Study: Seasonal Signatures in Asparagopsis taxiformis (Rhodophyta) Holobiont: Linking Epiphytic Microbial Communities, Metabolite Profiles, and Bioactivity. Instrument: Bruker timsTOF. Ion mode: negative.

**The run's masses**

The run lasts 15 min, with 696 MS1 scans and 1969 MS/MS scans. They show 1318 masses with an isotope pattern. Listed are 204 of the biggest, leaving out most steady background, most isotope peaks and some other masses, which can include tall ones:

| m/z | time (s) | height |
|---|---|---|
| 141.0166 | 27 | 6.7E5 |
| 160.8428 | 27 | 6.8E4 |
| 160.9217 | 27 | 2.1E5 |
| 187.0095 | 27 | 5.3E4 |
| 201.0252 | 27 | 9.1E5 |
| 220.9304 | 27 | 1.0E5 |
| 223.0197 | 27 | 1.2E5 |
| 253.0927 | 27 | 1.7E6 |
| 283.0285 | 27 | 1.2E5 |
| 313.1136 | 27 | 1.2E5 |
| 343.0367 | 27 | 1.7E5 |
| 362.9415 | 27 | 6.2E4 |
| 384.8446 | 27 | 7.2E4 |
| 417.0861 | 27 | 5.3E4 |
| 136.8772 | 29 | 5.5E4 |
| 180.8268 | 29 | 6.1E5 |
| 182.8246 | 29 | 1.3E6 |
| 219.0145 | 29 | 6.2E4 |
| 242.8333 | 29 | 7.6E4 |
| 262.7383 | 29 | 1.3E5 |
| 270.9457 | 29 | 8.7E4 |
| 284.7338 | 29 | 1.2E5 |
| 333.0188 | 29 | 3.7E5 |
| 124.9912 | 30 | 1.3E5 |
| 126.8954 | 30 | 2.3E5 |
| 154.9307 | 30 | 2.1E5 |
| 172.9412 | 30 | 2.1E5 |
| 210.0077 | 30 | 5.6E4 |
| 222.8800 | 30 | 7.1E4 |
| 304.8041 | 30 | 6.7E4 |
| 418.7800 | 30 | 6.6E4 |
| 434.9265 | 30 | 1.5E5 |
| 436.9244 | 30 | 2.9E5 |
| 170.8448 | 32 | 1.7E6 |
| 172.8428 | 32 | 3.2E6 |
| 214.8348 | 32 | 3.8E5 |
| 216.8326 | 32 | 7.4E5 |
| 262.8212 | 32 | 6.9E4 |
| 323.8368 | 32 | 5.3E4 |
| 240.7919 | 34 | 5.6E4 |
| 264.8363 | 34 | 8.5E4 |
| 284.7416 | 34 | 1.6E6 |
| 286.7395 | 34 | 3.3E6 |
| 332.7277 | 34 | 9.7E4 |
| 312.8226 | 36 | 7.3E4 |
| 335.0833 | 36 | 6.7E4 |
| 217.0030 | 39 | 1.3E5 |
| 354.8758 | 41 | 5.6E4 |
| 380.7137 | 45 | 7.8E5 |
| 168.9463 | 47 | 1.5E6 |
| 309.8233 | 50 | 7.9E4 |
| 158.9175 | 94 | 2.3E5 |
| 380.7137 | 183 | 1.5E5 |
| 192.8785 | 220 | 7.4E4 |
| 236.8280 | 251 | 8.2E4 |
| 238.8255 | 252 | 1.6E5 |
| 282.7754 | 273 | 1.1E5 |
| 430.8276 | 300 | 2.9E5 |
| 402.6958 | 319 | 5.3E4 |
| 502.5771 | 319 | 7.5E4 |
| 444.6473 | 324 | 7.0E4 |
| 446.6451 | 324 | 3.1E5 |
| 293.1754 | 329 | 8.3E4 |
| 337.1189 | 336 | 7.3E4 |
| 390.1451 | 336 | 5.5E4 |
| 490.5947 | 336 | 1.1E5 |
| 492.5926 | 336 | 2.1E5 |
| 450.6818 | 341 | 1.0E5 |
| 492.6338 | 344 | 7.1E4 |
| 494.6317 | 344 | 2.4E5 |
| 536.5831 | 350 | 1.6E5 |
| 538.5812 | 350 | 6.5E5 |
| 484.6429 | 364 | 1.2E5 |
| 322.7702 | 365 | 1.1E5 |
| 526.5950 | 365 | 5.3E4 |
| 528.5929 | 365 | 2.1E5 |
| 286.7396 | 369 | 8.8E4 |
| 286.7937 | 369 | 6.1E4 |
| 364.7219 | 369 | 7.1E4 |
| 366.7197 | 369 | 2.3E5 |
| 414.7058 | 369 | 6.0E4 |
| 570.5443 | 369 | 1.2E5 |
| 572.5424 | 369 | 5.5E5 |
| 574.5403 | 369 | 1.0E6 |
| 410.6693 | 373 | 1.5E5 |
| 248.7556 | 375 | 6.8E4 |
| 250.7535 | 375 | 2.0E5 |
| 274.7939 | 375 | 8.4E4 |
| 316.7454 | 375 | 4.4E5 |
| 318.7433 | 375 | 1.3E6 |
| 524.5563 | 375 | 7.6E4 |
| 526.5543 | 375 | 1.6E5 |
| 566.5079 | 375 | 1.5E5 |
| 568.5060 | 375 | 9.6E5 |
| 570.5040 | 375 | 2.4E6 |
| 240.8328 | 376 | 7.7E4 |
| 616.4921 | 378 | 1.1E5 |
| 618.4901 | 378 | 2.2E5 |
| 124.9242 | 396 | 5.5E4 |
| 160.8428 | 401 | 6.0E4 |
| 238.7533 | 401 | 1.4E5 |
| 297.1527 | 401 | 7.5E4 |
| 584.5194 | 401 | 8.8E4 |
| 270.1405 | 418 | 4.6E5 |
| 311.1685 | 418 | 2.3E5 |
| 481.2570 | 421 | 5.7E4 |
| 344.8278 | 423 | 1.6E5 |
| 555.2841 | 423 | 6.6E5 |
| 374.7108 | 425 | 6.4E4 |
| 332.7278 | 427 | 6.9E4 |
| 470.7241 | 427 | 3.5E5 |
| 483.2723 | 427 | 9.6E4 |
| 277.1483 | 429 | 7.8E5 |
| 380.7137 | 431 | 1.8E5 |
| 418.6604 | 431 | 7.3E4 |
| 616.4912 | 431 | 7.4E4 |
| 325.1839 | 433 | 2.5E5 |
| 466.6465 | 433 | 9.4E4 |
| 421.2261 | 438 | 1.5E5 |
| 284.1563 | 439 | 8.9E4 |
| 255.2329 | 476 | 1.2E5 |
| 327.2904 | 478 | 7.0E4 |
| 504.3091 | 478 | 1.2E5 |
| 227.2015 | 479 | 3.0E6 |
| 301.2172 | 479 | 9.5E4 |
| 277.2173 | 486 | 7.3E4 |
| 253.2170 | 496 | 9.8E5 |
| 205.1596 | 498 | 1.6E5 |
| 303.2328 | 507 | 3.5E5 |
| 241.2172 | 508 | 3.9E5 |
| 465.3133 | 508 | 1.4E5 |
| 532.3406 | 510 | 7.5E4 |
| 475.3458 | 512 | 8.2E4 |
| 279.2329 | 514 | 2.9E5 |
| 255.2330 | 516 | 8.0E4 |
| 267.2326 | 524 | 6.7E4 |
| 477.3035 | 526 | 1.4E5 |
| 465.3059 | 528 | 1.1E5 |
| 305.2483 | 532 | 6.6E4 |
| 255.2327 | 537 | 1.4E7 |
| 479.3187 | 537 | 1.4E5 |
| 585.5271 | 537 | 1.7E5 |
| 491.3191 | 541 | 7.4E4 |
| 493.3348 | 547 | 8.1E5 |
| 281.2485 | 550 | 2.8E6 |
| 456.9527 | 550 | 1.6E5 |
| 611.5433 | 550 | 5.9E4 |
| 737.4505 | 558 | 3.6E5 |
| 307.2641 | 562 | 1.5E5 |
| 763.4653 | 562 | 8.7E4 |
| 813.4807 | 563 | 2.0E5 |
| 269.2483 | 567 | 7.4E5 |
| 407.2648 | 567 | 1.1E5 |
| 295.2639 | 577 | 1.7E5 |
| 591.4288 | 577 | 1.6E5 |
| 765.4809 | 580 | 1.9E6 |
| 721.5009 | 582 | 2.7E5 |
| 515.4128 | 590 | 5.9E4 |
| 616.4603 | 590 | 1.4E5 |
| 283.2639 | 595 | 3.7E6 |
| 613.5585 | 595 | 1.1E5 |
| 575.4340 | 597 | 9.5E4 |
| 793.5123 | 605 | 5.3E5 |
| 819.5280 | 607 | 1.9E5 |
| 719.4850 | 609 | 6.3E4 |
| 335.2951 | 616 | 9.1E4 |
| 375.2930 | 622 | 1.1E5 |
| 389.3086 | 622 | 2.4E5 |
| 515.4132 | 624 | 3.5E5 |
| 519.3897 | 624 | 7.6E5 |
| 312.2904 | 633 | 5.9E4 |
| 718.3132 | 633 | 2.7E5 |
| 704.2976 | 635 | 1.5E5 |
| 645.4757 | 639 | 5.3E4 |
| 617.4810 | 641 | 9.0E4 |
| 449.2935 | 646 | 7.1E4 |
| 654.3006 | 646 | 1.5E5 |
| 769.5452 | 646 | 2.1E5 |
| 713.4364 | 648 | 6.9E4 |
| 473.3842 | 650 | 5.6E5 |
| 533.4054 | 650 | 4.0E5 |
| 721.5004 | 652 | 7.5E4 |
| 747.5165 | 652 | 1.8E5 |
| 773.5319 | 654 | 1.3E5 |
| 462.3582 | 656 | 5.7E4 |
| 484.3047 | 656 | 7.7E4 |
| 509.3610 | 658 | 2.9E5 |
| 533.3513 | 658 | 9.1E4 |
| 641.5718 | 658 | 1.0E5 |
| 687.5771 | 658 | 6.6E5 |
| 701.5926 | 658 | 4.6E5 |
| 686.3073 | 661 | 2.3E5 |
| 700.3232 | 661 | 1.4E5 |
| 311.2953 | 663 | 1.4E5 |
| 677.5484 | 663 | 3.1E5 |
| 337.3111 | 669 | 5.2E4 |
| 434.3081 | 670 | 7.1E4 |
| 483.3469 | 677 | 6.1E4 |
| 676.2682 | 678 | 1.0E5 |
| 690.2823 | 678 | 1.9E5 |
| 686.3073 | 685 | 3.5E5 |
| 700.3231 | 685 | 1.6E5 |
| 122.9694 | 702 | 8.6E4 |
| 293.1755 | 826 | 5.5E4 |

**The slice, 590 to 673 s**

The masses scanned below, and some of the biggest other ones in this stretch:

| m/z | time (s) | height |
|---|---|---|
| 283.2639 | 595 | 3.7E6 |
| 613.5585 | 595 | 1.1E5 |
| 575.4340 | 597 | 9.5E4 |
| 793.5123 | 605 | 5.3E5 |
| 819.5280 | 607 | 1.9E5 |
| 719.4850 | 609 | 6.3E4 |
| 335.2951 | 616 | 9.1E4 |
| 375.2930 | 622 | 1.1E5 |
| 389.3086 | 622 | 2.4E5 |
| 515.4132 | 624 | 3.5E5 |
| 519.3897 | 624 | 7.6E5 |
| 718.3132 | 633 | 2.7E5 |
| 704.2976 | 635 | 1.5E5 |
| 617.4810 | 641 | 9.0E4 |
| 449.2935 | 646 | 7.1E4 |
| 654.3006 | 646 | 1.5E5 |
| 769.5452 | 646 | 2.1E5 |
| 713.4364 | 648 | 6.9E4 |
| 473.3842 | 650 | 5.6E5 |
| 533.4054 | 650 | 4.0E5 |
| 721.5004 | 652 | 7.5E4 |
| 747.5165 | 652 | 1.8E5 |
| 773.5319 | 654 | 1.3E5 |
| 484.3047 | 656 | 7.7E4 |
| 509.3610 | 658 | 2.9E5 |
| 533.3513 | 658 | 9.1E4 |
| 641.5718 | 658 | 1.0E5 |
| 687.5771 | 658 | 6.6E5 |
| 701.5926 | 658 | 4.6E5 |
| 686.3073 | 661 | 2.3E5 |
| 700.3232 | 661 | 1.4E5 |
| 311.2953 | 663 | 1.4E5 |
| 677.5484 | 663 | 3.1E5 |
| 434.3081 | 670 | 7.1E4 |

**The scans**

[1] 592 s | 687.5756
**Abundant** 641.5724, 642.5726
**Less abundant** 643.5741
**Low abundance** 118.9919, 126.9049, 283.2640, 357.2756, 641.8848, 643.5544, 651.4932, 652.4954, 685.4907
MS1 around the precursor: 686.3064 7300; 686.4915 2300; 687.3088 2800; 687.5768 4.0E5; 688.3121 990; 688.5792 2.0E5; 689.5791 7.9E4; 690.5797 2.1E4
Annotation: Likely inorganic or metal-containing ion.

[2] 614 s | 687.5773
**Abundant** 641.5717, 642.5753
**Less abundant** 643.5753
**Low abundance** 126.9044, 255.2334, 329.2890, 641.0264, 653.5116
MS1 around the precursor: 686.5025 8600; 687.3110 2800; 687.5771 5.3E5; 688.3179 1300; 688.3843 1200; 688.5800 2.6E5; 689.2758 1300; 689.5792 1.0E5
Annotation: Likely inorganic or metal-containing ion.

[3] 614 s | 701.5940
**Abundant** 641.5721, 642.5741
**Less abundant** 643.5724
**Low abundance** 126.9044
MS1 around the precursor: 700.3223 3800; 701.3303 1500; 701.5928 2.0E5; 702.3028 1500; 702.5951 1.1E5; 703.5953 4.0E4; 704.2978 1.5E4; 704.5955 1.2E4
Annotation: Ion formula probably C41H81O8-. Another ion of the same compound would help confirm this.
Fragment ions:
- 641.5721: C39H77O6- loss of C2H4O2

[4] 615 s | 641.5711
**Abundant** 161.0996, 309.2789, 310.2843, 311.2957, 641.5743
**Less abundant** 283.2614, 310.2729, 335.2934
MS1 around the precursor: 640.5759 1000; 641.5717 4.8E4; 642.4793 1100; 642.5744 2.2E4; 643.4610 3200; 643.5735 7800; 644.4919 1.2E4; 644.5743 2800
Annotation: Elutes with scan 3, and the two masses fit one molecule, C39H78O6, as [M+CH3COO]- there and [M-H]- here. That would make the ion C39H77O6-.

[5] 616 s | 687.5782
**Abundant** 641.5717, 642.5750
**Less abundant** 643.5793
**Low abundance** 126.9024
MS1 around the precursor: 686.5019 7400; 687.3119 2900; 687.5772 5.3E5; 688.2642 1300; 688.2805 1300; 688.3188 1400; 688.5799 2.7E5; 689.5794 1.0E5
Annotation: Elutes with scan 3, and together they fit one molecule, C39H78O6, as [M+CH3COO]- there and [M+HCOO]- here. Without that clue: Likely inorganic or metal-containing ion.

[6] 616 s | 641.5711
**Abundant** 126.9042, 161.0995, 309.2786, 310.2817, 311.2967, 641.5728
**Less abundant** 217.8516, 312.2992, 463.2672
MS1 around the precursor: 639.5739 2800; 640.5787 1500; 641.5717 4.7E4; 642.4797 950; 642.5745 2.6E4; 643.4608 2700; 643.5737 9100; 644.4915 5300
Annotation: Appears at about the same time as scan 3, and the two masses fit one molecule, C39H78O6, as [M+CH3COO]- there and [M-H]- here. That would make the ion C39H77O6-.

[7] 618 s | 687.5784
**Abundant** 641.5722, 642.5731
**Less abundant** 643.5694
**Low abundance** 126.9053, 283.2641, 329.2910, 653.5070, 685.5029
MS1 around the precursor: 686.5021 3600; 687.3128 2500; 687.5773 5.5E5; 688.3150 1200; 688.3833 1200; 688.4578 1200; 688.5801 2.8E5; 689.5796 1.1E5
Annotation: Comes out with scan 3, and together they fit one molecule, C39H78O6, as [M+CH3COO]- there and [M+HCOO]- here. Going by this scan only: Likely inorganic or metal-containing ion.

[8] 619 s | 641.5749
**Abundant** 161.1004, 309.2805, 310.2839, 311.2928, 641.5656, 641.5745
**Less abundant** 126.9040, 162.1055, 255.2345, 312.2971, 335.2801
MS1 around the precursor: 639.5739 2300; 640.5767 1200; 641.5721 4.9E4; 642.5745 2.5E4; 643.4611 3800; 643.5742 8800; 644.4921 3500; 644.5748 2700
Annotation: Comes out with scan 3, and the two masses fit one molecule, C39H78O6, as [M+CH3COO]- there and [M-H]- here. The ion is then C39H77O6-.

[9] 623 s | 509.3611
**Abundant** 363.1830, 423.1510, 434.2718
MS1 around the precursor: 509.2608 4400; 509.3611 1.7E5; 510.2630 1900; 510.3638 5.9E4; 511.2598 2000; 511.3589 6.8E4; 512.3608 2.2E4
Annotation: Ion formula probably C27H54ClO6-. Another ion of the same compound would help confirm this. Some main peaks are unassigned, so the spectrum may be mixed.

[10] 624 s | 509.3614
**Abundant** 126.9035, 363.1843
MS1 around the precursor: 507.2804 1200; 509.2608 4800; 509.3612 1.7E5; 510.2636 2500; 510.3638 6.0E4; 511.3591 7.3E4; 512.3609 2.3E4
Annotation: Ion formula probably C27H54ClO6-. Another ion of the same compound would help confirm this. Some main peaks are unassigned, so the spectrum may be mixed.

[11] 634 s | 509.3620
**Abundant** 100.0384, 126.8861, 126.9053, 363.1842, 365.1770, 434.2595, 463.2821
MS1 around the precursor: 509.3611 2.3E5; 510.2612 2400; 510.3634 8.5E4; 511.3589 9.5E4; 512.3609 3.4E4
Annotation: Ion formula probably C33H49O4-. A better scan would help confirm this. Some main peaks are unassigned, so the spectrum may be mixed.

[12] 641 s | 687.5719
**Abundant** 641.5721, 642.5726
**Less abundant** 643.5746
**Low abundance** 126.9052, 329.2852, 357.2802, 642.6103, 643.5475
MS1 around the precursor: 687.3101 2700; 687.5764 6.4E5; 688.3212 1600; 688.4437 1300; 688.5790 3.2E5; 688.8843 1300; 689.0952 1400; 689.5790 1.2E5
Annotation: This mass peaks at the same time as that of scan 3, and together they fit one molecule, C39H78O6, as [M+CH3COO]- there and [M+HCOO]- here. From this scan alone: Likely inorganic or metal-containing ion.

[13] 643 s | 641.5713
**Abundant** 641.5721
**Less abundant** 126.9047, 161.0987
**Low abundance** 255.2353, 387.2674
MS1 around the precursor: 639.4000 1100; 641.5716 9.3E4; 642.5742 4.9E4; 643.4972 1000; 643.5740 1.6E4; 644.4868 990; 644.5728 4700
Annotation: This mass peaks at the same time as that of scan 3, and together they fit one molecule, C39H78O6, as [M+CH3COO]- there and [M-H]- here. That would make the ion C39H77O6-.

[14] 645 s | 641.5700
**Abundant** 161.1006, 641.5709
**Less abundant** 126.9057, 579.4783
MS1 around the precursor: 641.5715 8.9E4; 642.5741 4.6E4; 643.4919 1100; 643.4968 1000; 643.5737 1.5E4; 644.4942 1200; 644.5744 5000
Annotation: This mass peaks at the same time as that of scan 3, and together they fit one molecule, C39H78O6, as [M+CH3COO]- there and [M-H]- here. The ion is then C39H77O6-.

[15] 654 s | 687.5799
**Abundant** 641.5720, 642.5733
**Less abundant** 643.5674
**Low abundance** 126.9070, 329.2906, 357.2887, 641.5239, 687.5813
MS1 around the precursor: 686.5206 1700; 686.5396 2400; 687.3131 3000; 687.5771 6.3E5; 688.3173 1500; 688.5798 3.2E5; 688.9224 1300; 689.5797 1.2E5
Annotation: This mass peaks at the same time as that of scan 3, and the two masses fit one molecule, C39H78O6, as [M+CH3COO]- there and [M+HCOO]- here. From this scan alone: Likely inorganic or metal-containing ion.

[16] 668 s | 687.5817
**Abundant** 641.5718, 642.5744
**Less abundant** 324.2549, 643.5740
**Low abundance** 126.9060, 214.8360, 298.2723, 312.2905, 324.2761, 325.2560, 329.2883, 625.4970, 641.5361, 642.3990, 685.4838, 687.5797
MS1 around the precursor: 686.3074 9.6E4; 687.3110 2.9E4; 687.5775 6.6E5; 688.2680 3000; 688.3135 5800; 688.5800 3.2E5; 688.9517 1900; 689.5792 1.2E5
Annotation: This mass peaks at the same time as that of scan 3, and together they fit one molecule, C39H78O6, as [M+CH3COO]- there and [M+HCOO]- here. From this scan alone: Likely inorganic or metal-containing ion.

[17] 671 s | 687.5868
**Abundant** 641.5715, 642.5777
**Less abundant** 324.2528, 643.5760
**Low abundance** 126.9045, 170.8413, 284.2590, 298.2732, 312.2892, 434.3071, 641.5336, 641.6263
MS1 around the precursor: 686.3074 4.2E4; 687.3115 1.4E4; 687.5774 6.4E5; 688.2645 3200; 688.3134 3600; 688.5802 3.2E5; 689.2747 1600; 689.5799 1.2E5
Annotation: This mass peaks at the same time as that of scan 3, and together they fit one molecule, C39H78O6, as [M+CH3COO]- there and [M+HCOO]- here. From this scan alone: Likely inorganic or metal-containing ion.

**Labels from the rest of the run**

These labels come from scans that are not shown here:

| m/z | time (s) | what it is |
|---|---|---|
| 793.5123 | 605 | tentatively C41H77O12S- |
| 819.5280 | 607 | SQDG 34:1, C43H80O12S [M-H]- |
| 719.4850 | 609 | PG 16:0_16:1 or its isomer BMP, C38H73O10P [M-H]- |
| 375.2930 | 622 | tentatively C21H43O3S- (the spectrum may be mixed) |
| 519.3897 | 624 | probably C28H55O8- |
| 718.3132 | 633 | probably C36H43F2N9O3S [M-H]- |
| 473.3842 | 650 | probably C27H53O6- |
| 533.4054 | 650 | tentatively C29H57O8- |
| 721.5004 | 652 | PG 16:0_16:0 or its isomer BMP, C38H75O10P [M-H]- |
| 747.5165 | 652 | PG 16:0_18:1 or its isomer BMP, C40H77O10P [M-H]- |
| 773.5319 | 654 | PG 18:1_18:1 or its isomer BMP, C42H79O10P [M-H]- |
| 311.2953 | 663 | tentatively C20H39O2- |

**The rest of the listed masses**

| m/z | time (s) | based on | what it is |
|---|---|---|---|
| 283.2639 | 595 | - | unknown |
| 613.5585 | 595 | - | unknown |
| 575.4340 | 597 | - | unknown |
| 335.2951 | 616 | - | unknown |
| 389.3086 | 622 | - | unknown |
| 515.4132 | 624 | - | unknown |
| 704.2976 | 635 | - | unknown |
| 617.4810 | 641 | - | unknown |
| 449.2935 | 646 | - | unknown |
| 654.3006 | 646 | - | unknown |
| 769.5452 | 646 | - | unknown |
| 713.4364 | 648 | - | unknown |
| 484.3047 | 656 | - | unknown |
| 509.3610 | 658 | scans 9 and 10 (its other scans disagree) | tentatively C27H54ClO6- (the spectrum may be mixed) |
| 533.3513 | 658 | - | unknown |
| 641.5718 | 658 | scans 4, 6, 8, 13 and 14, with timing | probably [M-H]- of the molecule that gives 701.5926 (tentatively C39H78O6) |
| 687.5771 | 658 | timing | probably [M+HCOO]- of the molecule that gives 701.5926 (tentatively C39H78O6) |
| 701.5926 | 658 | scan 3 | tentatively C41H81O8-, which with 641.5718, 687.5771 and 677.5484 fits [M+CH3COO]- of C39H78O6 |
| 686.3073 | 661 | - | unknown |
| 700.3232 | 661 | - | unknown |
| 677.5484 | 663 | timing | probably [M+Cl]- of the molecule that gives 701.5926 (tentatively C39H78O6) |
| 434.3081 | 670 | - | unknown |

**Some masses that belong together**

- At 658 s, 4 masses probably come from one molecule, C39H78O6: 701.5926 [M+CH3COO]-, 641.5718 [M-H]-, 687.5771 [M+HCOO]- and 677.5484 [M+Cl]-.